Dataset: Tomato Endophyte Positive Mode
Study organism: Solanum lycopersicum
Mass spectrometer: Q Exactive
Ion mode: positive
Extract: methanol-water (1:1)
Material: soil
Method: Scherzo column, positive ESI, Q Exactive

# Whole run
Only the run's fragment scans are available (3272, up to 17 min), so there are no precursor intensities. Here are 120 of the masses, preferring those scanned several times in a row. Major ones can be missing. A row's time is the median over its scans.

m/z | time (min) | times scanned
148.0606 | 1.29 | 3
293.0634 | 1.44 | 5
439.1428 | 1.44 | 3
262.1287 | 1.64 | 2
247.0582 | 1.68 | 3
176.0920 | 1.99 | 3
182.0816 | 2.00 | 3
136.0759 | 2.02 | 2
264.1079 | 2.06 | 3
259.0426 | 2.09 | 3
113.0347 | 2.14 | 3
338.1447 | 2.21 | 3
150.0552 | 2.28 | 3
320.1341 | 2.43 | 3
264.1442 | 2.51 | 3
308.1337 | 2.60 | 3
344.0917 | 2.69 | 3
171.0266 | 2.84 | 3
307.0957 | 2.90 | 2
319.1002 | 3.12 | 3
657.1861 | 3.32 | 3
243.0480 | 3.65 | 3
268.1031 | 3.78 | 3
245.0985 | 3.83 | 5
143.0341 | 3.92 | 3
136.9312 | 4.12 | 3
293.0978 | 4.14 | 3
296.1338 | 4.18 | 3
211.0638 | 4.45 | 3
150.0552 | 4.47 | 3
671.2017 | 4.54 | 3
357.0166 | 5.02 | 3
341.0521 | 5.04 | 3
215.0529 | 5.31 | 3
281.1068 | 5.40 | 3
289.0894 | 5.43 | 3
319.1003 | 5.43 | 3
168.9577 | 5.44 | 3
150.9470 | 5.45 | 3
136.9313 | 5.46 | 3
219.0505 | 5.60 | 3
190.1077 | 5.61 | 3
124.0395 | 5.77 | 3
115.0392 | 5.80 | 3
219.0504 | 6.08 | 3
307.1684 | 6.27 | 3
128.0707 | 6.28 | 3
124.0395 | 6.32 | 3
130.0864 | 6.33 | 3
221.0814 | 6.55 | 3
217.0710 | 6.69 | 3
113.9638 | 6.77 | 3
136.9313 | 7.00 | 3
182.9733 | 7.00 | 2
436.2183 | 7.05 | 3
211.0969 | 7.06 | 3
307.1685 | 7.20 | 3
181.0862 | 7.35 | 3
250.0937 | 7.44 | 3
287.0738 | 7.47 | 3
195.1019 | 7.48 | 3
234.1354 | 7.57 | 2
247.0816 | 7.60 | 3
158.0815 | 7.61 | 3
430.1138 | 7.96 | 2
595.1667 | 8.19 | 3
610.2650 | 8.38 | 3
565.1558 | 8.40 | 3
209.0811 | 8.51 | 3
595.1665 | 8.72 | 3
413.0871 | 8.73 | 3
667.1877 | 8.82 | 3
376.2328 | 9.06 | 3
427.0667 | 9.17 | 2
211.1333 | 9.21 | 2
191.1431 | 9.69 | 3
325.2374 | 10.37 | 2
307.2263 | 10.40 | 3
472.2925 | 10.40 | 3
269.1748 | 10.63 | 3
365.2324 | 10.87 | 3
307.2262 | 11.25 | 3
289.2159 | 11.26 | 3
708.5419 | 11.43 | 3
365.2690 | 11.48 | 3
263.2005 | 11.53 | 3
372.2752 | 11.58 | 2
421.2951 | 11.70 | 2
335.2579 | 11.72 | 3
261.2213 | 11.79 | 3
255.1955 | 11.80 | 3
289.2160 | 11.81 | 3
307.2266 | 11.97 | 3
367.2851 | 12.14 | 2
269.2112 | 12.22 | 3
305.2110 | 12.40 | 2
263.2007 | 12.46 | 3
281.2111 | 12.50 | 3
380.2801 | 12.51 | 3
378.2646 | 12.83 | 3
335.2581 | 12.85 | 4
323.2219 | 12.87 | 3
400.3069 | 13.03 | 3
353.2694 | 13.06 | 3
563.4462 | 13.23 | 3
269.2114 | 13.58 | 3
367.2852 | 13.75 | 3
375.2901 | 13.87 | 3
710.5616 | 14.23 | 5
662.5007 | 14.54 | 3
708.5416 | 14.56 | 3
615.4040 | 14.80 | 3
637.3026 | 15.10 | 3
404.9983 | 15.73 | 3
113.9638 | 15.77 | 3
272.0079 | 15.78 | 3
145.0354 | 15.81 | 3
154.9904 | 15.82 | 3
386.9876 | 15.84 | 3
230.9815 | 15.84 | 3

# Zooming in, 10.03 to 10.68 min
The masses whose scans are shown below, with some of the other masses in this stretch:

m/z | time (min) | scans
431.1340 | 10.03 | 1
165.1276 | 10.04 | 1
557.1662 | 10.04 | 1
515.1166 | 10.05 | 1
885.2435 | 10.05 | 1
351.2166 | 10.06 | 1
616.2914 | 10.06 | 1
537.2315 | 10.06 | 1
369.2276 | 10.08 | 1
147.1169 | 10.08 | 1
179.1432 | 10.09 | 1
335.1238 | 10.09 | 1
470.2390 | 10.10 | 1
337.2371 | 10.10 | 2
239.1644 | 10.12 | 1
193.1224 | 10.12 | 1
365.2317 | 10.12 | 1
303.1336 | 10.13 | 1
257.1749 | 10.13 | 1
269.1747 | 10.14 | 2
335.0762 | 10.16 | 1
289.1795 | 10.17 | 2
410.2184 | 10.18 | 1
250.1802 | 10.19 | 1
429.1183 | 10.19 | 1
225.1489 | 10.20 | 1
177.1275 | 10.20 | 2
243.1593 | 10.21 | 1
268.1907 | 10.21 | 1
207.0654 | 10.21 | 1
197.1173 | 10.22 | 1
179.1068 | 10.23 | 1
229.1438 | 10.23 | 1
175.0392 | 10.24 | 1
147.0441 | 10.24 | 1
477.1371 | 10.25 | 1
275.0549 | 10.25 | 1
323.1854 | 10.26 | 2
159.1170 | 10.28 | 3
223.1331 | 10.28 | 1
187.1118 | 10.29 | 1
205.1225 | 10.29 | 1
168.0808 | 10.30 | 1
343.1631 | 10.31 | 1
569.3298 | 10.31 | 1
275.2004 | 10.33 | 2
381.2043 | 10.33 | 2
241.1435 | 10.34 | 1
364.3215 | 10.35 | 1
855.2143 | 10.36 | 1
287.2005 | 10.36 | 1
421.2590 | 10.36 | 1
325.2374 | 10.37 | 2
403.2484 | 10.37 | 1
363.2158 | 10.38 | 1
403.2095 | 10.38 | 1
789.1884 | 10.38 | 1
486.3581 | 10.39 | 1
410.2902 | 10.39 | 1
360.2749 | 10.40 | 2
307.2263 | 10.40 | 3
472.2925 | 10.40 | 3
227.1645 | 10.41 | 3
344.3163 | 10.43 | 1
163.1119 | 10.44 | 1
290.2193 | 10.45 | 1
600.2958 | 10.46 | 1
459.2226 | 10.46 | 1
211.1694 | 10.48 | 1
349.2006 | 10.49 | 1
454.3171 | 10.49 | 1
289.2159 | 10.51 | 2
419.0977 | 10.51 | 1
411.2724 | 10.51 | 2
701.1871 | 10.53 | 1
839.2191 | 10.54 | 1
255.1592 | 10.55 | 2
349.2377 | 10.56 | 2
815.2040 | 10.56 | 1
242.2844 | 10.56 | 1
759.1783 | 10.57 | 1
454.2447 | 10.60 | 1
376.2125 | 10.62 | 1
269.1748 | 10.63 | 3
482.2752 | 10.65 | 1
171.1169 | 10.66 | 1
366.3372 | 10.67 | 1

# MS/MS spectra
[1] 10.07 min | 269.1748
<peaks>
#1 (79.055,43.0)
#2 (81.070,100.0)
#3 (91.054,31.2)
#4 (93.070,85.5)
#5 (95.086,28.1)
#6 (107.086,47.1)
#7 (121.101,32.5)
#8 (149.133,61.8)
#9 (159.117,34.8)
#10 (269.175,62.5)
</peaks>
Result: Assigned product ions: 149.133 C11H17+, 93.070 C7H9+, 81.070 C6H9+. Composition C15H25O4+; not identified further.

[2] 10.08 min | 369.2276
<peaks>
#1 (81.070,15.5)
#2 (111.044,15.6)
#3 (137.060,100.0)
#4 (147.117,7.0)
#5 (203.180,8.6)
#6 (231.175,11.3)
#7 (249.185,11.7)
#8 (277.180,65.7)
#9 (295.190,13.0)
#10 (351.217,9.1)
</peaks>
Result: Assigned ions: 277.180 C17H25O3+, 137.060 C8H9O2+. Composition C20H33O6+; not identified further.

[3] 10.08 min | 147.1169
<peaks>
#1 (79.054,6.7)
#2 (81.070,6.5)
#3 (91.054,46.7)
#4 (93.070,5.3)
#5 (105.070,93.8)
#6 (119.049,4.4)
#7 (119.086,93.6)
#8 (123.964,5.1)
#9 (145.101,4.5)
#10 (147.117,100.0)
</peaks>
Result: Fragment formulas: 119.086 C9H11+, 105.070 C8H9+, 93.070 C7H9+, 91.054 C7H7+, 81.070 C6H9+, 79.054 C6H7+. Composition C11H15+; not identified further.

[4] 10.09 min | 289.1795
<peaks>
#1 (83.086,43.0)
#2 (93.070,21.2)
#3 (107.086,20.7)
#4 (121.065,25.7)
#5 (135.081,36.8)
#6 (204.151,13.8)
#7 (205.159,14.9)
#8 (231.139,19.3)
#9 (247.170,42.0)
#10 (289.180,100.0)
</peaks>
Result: Fragments: 247.170 C16H23O2+, 135.081 C9H11O+, 121.065 C8H9O+, 83.086 C6H11+. Composition C18H25O3+; not identified further.

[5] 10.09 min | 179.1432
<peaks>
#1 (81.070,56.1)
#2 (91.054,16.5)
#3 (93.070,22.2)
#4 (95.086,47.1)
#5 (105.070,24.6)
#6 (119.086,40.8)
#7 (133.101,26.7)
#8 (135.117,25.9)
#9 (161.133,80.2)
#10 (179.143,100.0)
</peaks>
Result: Peaks explained: 161.133 C12H17+, 81.070 C6H9+. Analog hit: 10-Hydroxydecanoic acid | O=C(O)CCCCCCCCCO | [M+H-2H2O]+ | delta +26.0157 | +C2H2. That gives C12H19O+. Most simply C2H2 more (two carbons and a double bond), position undetermined. The scaffold is a hypothesis.

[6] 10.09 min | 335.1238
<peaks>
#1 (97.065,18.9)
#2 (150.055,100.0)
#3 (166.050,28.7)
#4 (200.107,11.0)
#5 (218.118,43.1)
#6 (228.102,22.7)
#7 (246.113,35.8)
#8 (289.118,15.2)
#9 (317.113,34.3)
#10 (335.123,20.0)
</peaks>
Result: Assigned ions: 218.118 C13H16NO2+, 150.055 C8H8NO2+. Composition C16H19N2O6+; not identified further.

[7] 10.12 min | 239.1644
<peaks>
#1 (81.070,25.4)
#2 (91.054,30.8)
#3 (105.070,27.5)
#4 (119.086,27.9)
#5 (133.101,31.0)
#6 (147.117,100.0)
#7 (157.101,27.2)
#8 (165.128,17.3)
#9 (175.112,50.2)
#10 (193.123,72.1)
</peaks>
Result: Fragments: 193.123 C12H17O2+, 175.112 C12H15O+, 147.117 C11H15+, 91.054 C7H7+. Composition C14H23O3+; not identified further. Class: Fatty Acyls.

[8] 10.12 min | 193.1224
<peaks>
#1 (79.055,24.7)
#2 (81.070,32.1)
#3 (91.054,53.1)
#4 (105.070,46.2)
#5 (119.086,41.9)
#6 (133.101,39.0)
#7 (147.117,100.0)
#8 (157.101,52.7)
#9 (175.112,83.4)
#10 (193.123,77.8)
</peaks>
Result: Fragments: 175.112 C12H15O+, 147.117 C11H15+, 91.054 C7H7+. Composition C12H17O2+; not identified further.

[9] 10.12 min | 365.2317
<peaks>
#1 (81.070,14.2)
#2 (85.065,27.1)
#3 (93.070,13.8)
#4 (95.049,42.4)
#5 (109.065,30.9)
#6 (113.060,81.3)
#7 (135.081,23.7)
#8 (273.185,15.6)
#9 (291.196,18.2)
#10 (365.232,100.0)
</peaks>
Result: Assigned ions: 113.060 C6H9O2+, 95.049 C6H7O+. Composition C21H33O5+; not identified further.

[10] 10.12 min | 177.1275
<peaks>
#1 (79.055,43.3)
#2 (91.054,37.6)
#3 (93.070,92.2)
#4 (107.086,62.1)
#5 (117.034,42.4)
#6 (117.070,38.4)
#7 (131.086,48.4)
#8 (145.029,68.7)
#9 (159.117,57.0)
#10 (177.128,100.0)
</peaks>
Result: Fragments: 159.117 C12H15+, 131.086 C10H11+, 117.070 C9H9+, 107.086 C8H11+, 93.070 C7H9+, 79.055 C6H7+. Composition C12H17O+; not identified further.

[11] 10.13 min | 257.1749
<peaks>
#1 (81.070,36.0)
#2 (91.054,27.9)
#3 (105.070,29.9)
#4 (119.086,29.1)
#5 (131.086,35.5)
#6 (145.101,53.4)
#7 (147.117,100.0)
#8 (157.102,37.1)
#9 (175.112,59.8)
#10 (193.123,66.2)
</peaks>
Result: Fragment formulas: 193.123 C12H17O2+, 147.117 C11H15+. Composition C14H25O4+; not identified further. Class: Fatty Acyls.

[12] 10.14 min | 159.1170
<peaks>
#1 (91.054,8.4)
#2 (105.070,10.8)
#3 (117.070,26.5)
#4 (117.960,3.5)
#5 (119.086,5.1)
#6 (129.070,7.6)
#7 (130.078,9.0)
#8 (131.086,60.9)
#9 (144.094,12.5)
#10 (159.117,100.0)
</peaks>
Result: Peaks explained: 131.086 C10H11+, 117.070 C9H9+, 105.070 C8H9+, 91.054 C7H7+. Composition C12H15+; not identified further. May be an in-source fragment.

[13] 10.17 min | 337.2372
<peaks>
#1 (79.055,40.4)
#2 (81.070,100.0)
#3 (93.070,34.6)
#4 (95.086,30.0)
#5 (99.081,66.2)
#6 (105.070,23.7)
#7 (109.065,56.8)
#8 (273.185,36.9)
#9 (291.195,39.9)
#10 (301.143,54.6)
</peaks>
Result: Fragment formulas: 109.065 C7H9O+, 99.081 C6H11O+, 81.070 C6H9+. Composition C20H33O4+; not identified further.

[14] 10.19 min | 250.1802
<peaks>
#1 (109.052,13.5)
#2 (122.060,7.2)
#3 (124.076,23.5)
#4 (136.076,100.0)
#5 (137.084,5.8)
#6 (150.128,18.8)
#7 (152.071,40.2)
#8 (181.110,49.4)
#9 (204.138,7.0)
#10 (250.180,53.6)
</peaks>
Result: Peaks explained: 204.138 C13H18NO+, 152.071 C8H10NO2+, 150.128 C10H16N+, 136.076 C8H10NO+, 124.076 C7H10NO+, 122.060 C7H8NO+. Composition C15H24NO2+; not identified further.

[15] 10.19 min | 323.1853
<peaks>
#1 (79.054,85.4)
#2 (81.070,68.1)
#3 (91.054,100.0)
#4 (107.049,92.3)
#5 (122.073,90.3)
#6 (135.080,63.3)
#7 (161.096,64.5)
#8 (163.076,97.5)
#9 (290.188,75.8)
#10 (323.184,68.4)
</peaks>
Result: Fragment formulas: 163.076 C10H11O2+, 107.049 C7H7O+, 91.054 C7H7+. Ion C18H27O5+, likely [M+H]+ of C18H26O5; structure open.

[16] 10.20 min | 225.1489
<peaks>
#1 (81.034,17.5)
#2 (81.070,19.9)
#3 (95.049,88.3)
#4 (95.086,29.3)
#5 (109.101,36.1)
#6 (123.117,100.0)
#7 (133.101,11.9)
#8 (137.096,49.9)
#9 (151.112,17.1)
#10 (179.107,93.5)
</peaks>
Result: Fragment formulas: 179.107 C11H15O2+, 123.117 C9H15+. Composition C13H21O3+; not identified further.

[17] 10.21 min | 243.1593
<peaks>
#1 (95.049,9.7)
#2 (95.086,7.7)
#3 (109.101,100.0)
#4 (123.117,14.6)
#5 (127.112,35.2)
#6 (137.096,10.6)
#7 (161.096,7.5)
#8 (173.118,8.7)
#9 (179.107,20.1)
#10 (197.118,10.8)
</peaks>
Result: Fragment formulas: 127.112 C8H15O+, 109.101 C8H13+. Ion C13H23O4+, likely [M+H]+ of C13H22O4; structure open.
Ranked candidates for C13H22O4 [M+H]+:
CCOC(=O)CC12OC(CCC1C)C(C)(C)O2 0.05
ethyl 3-methyl-2-(6-oxoheptyl)oxirane-2-carboxylate, CCOC(=O)C1(CCCCCC(C)=O)OC1C 0.03
not listed 0.92

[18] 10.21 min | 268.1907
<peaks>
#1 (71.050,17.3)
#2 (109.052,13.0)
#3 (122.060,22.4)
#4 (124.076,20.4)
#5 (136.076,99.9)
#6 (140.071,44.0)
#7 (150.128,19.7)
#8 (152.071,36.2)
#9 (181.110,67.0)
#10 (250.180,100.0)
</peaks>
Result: Peaks explained: 250.180 C15H24NO2+, 152.071 C8H10NO2+, 140.071 C7H10NO2+, 136.076 C8H10NO+, 124.076 C7H10NO+, 122.060 C7H8NO+. Ion C15H26NO3+, likely [M+H]+ of C15H25NO3; structure open.

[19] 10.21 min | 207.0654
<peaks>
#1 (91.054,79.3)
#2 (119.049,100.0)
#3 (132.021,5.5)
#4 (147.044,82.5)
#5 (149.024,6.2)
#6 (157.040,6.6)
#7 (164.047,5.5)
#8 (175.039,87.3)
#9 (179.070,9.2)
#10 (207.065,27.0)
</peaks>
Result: Assigned ions: 175.039 C10H7O3+, 147.044 C9H7O2+, 119.049 C8H7O+. Neutral formula C11H12O5 ([M+H-H2O]+); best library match Sinapic acid, SMILES C(=CC(=O)O)c1cc(OC)c(O)c(OC)c1. Belongs to Cinnamic acids and derivatives.

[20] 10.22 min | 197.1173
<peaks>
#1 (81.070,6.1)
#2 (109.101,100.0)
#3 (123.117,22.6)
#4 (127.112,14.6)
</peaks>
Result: Fragments: 123.117 C9H15+, 109.101 C8H13+. Composition C11H17O3+; not identified further.

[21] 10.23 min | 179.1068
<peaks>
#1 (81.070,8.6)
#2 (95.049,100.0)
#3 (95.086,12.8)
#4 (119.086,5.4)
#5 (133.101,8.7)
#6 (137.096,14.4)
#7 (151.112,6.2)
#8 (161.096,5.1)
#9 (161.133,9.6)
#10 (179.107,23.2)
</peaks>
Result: Fragment formulas: 137.096 C9H13O+, 95.086 C7H11+, 95.049 C6H7O+, 81.070 C6H9+. Composition C11H15O2+; not identified further.

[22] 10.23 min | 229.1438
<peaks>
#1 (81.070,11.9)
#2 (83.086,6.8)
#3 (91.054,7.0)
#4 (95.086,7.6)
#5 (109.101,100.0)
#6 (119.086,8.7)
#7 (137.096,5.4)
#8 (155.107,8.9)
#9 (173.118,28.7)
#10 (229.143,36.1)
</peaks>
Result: Fragment formulas: 173.118 C9H17O3+, 109.101 C8H13+. Ion C12H21O4+, likely [M+H]+ of C12H20O4; structure open.

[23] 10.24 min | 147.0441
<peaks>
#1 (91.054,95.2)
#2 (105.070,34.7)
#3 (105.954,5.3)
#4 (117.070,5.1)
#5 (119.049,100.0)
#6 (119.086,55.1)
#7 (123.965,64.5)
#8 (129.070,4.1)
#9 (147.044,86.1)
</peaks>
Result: Assigned ions: 119.049 C8H7O+, 91.054 C7H7+. Composition C9H7O2+; not identified further.

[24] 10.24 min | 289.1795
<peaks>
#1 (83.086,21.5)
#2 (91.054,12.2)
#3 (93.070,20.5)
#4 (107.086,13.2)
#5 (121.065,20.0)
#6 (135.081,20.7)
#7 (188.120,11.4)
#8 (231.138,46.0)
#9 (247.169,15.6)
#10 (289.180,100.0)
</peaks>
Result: Composition C18H25O3+; not identified further.

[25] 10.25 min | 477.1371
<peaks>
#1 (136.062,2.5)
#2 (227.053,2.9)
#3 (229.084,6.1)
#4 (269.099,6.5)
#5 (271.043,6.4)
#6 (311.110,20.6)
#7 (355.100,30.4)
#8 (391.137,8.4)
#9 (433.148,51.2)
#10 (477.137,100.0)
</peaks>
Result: Fragments: 433.148 C20H26NaO9+, 391.137 C18H24NaO8+, 355.100 C14H20NaO9+, 311.110 C13H20NaO7+. Ion C21H26NaO11+, likely [M+Na]+ of C21H26O11; structure open.
Ranked candidates for C21H26O11 [M+Na]+:
CC(=CCOC(=O)c1ccccc1)COC1OC(COC(=O)CC(=O)O)C(O)C(O)C1O (in silico) 0.15
not listed 0.85

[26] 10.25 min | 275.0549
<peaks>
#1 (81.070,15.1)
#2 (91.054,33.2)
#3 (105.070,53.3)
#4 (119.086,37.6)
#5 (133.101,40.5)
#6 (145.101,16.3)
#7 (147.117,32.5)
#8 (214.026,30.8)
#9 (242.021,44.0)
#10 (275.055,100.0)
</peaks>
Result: Ion C14H11O6+, likely [M+H]+ of C14H10O6; structure open.

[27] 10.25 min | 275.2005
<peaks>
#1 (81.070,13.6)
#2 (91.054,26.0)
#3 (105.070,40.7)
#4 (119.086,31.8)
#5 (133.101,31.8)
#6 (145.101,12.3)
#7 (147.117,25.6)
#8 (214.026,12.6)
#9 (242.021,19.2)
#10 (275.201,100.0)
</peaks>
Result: Peaks explained: 147.117 C11H15+, 145.101 C11H13+, 119.086 C9H11+, 105.070 C8H9+, 91.054 C7H7+, 81.070 C6H9+. Composition C18H27O2+; not identified further. Class: Fatty Acyls.

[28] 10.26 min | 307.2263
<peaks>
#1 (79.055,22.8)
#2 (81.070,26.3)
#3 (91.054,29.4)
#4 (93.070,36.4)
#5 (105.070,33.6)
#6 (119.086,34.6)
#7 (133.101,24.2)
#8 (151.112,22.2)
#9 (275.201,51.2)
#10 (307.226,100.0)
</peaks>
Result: Assigned product ions: 275.201 C18H27O2+, 119.086 C9H11+, 105.070 C8H9+, 93.070 C7H9+. Composition C19H31O3+; not identified further.

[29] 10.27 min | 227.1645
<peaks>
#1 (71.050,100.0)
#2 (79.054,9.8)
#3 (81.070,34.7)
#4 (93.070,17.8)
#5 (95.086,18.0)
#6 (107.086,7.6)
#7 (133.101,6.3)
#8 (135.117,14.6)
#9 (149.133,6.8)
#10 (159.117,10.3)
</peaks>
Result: Peaks explained: 95.086 C7H11+, 93.070 C7H9+, 81.070 C6H9+, 71.050 C4H7O+. Composition C13H23O3+; not identified further. Class: Fatty Acyls.

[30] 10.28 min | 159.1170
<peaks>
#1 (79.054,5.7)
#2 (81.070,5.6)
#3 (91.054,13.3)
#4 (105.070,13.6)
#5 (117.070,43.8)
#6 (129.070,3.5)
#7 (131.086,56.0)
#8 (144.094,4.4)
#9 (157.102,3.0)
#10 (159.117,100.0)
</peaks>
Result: Peaks explained: 131.086 C10H11+, 117.070 C9H9+. Composition C12H15+; not identified further.

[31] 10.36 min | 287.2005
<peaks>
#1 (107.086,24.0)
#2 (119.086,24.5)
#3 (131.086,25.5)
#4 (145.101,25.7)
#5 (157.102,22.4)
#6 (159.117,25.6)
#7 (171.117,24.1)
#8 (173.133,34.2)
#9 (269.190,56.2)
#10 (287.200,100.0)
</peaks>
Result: Fragment formulas: 269.190 C19H25O+, 173.133 C13H17+. Composition C19H27O2+; not identified further.

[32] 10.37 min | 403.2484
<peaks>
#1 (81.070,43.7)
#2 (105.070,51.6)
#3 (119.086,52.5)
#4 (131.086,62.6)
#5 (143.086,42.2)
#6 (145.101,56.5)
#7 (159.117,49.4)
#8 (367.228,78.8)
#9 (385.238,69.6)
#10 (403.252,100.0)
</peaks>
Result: Fragments: 385.238 C24H33O4+, 367.228 C24H31O3+, 145.101 C11H13+, 131.086 C10H11+. Composition C24H35O5+; not identified further.

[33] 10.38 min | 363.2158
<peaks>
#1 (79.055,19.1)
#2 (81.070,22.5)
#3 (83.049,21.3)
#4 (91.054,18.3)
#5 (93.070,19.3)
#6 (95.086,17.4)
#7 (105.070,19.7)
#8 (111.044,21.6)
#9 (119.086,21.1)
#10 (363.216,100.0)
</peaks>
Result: Fragment formulas: 111.044 C6H7O2+, 83.049 C5H7O+, 81.070 C6H9+. Tentative composition C21H31O5+.

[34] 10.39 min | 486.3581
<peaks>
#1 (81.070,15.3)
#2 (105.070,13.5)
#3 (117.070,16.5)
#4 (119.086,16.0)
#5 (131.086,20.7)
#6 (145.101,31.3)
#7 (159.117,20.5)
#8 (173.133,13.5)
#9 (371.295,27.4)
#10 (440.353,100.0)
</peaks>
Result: Fragments: 440.353 C29H46NO2+, 371.295 C25H39O2+, 145.101 C11H13+, 131.086 C10H11+. Composition C30H48NO4+; not identified further.

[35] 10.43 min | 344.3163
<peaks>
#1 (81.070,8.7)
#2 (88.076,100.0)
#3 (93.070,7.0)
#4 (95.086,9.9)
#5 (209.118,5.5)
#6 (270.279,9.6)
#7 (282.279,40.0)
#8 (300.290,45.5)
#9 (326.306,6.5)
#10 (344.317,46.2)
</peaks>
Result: Assigned ions: 300.290 C18H38NO2+, 282.279 C18H36NO+, 88.076 C4H10NO+. Composition C20H42NO3+; not identified further.

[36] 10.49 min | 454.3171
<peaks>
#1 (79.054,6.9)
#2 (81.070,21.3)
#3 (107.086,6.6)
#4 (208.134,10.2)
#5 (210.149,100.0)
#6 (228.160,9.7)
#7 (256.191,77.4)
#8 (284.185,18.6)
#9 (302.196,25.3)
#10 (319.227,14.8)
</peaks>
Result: Composition C25H44NO6+; not identified further.

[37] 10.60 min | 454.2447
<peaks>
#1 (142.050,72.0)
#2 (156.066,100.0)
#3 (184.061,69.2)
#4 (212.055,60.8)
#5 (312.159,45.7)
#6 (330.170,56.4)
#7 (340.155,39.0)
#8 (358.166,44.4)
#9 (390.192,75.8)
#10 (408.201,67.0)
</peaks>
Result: Fragments: 390.192 C21H28NO6+, 156.066 C7H10NO3+. Tentative composition C23H36NO8+.

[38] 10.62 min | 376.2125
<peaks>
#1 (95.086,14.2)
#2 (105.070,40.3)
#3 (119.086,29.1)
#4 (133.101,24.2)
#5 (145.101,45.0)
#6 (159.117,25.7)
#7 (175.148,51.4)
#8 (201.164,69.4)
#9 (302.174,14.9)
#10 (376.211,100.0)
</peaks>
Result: Fragments: 201.164 C15H21+, 175.148 C13H19+, 145.101 C11H13+. Ion C21H30NO5+, likely [M+H]+ of C21H29NO5; structure open.

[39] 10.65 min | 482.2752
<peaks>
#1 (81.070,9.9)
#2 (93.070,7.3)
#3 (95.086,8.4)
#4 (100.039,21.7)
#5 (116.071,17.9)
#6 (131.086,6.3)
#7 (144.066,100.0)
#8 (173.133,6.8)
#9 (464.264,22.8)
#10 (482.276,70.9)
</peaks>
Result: Assigned product ions: 464.264 C25H38NO7+, 144.066 C6H10NO3+. Composition C25H40NO8+; not identified further.

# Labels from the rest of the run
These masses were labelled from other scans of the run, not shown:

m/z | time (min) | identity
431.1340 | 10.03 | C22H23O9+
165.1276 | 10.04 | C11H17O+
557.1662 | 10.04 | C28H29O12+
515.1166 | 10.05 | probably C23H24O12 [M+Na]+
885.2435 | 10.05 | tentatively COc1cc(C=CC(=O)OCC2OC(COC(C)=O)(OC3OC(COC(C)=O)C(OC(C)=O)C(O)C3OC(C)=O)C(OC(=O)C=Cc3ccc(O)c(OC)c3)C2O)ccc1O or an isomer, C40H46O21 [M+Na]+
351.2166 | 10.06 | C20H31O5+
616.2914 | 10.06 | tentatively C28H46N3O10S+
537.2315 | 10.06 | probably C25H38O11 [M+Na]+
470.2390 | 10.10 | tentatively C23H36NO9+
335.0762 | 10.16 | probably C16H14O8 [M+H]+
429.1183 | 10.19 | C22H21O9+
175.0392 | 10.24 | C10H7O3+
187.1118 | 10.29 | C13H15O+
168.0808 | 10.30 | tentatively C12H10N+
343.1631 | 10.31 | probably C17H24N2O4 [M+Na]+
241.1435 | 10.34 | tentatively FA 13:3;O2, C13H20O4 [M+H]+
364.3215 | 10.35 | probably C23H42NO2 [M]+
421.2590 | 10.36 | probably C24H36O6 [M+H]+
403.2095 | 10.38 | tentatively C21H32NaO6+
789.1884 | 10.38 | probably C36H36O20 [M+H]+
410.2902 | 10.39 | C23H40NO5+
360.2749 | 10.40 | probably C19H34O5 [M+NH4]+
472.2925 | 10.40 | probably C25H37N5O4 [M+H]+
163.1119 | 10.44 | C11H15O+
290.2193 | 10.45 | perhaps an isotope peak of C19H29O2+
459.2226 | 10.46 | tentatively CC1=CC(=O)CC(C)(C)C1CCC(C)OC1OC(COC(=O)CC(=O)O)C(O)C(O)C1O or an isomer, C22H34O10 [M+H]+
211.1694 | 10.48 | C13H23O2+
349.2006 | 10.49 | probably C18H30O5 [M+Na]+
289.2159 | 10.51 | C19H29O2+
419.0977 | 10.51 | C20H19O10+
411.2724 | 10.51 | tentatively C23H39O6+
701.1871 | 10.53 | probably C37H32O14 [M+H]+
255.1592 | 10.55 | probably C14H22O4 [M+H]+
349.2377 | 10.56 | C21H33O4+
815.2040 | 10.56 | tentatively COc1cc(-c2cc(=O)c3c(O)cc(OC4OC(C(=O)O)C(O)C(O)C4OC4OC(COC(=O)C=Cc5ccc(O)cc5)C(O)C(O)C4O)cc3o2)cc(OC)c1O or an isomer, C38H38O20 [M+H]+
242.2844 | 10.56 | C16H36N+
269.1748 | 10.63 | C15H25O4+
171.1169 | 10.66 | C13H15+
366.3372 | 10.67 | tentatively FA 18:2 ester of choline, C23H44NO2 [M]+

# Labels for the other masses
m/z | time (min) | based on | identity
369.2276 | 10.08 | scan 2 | C20H33O6+
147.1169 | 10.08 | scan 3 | C11H15+
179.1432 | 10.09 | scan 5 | C12H19O+
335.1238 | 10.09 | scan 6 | C16H19N2O6+
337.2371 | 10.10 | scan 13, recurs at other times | C20H33O4+ (perhaps background, or a peak's tail)
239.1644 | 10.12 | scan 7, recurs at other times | C14H23O3+ (perhaps background, or a peak's tail)
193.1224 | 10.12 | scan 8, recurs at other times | C12H17O2+ (perhaps background, or a peak's tail)
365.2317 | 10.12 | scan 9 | C21H33O5+
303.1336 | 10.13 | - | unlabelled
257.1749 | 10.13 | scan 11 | C14H25O4+
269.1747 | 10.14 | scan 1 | C15H25O4+
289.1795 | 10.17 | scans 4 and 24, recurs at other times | C18H25O3+ (perhaps background, or a peak's tail)
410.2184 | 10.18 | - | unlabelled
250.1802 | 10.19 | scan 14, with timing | probably [M+H-H2O]+ of the molecule that gives 268.1907 (C15H25NO3)
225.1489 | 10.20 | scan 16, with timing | probably [M+H-H2O]+ of the molecule that gives 243.1593 (C13H22O4)
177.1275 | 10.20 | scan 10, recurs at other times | C12H17O+ (perhaps background, or a peak's tail)
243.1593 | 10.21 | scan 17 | probably C13H22O4 [M+H]+
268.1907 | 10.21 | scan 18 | probably C15H25NO3 [M+H]+
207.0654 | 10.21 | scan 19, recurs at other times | putatively Sinapic acid, C11H12O5 [M+H-H2O]+ (perhaps background, or a peak's tail)
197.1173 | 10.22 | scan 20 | C11H17O3+
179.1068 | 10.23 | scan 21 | C11H15O2+
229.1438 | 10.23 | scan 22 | probably C12H20O4 [M+H]+
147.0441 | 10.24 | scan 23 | C9H7O2+
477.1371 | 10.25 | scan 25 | probably C21H26O11 [M+Na]+
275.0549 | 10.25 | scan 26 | probably C14H10O6 [M+H]+
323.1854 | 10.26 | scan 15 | probably C18H26O5 [M+H]+
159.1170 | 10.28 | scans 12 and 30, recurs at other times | C12H15+ (perhaps background, or a peak's tail)
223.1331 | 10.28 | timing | probably [M+H-H2O]+ of the molecule that gives 241.1435 (tentatively FA 13:3;O2)
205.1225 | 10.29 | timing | probably [M+H-2H2O]+ of the molecule that gives 241.1435 (tentatively FA 13:3;O2)
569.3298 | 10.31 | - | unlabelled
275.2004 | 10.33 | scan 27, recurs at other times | C18H27O2+ (perhaps background, or a peak's tail)
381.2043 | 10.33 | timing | probably [M+K]+ of the molecule that gives 360.2749 (C19H34O5)
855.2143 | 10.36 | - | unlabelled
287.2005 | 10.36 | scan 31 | C19H27O2+
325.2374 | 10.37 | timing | probably [M+H-H2O]+ of the molecule that gives 360.2749 (C19H34O5)
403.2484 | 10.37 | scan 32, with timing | probably [M+H-H2O]+ of the molecule that gives 421.2590 (C24H36O6)
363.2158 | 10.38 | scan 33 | tentatively C21H31O5+
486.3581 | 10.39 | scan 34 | C30H48NO4+
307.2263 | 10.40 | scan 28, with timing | probably [M+H-2H2O]+ of the molecule that gives 360.2749 (C19H34O5)
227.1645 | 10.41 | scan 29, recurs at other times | C13H23O3+ (perhaps background, or a peak's tail)
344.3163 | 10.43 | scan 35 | C20H42NO3+
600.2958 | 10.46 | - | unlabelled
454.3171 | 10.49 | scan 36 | C25H44NO6+
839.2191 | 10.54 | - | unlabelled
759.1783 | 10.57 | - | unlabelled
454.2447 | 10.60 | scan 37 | tentatively C23H36NO8+
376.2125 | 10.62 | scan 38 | probably C21H29NO5 [M+H]+
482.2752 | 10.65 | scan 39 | C25H40NO8+

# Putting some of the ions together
- At 10.21 min, 2 masses probably come from one molecule, C13H22O4: 243.1593 [M+H]+ and 225.1489 [M+H-H2O]+.
- At 10.21 min, 2 masses probably come from one molecule, C15H25NO3: 268.1907 [M+H]+ and 250.1802 [M+H-H2O]+.
- At 10.34 min, 3 masses probably come from one molecule, tentatively FA 13:3;O2 (C13H20O4): 241.1435 [M+H]+, 223.1331 [M+H-H2O]+ and 205.1225 [M+H-2H2O]+.
- At 10.36 min, 2 masses probably come from one molecule, C24H36O6: 421.2590 [M+H]+ and 403.2484 [M+H-H2O]+.
- At 10.40 min, 4 masses probably come from one molecule, C19H34O5: 360.2749 [M+NH4]+, 381.2043 [M+K]+, 325.2374 [M+H-H2O]+ and 307.2263 [M+H-2H2O]+.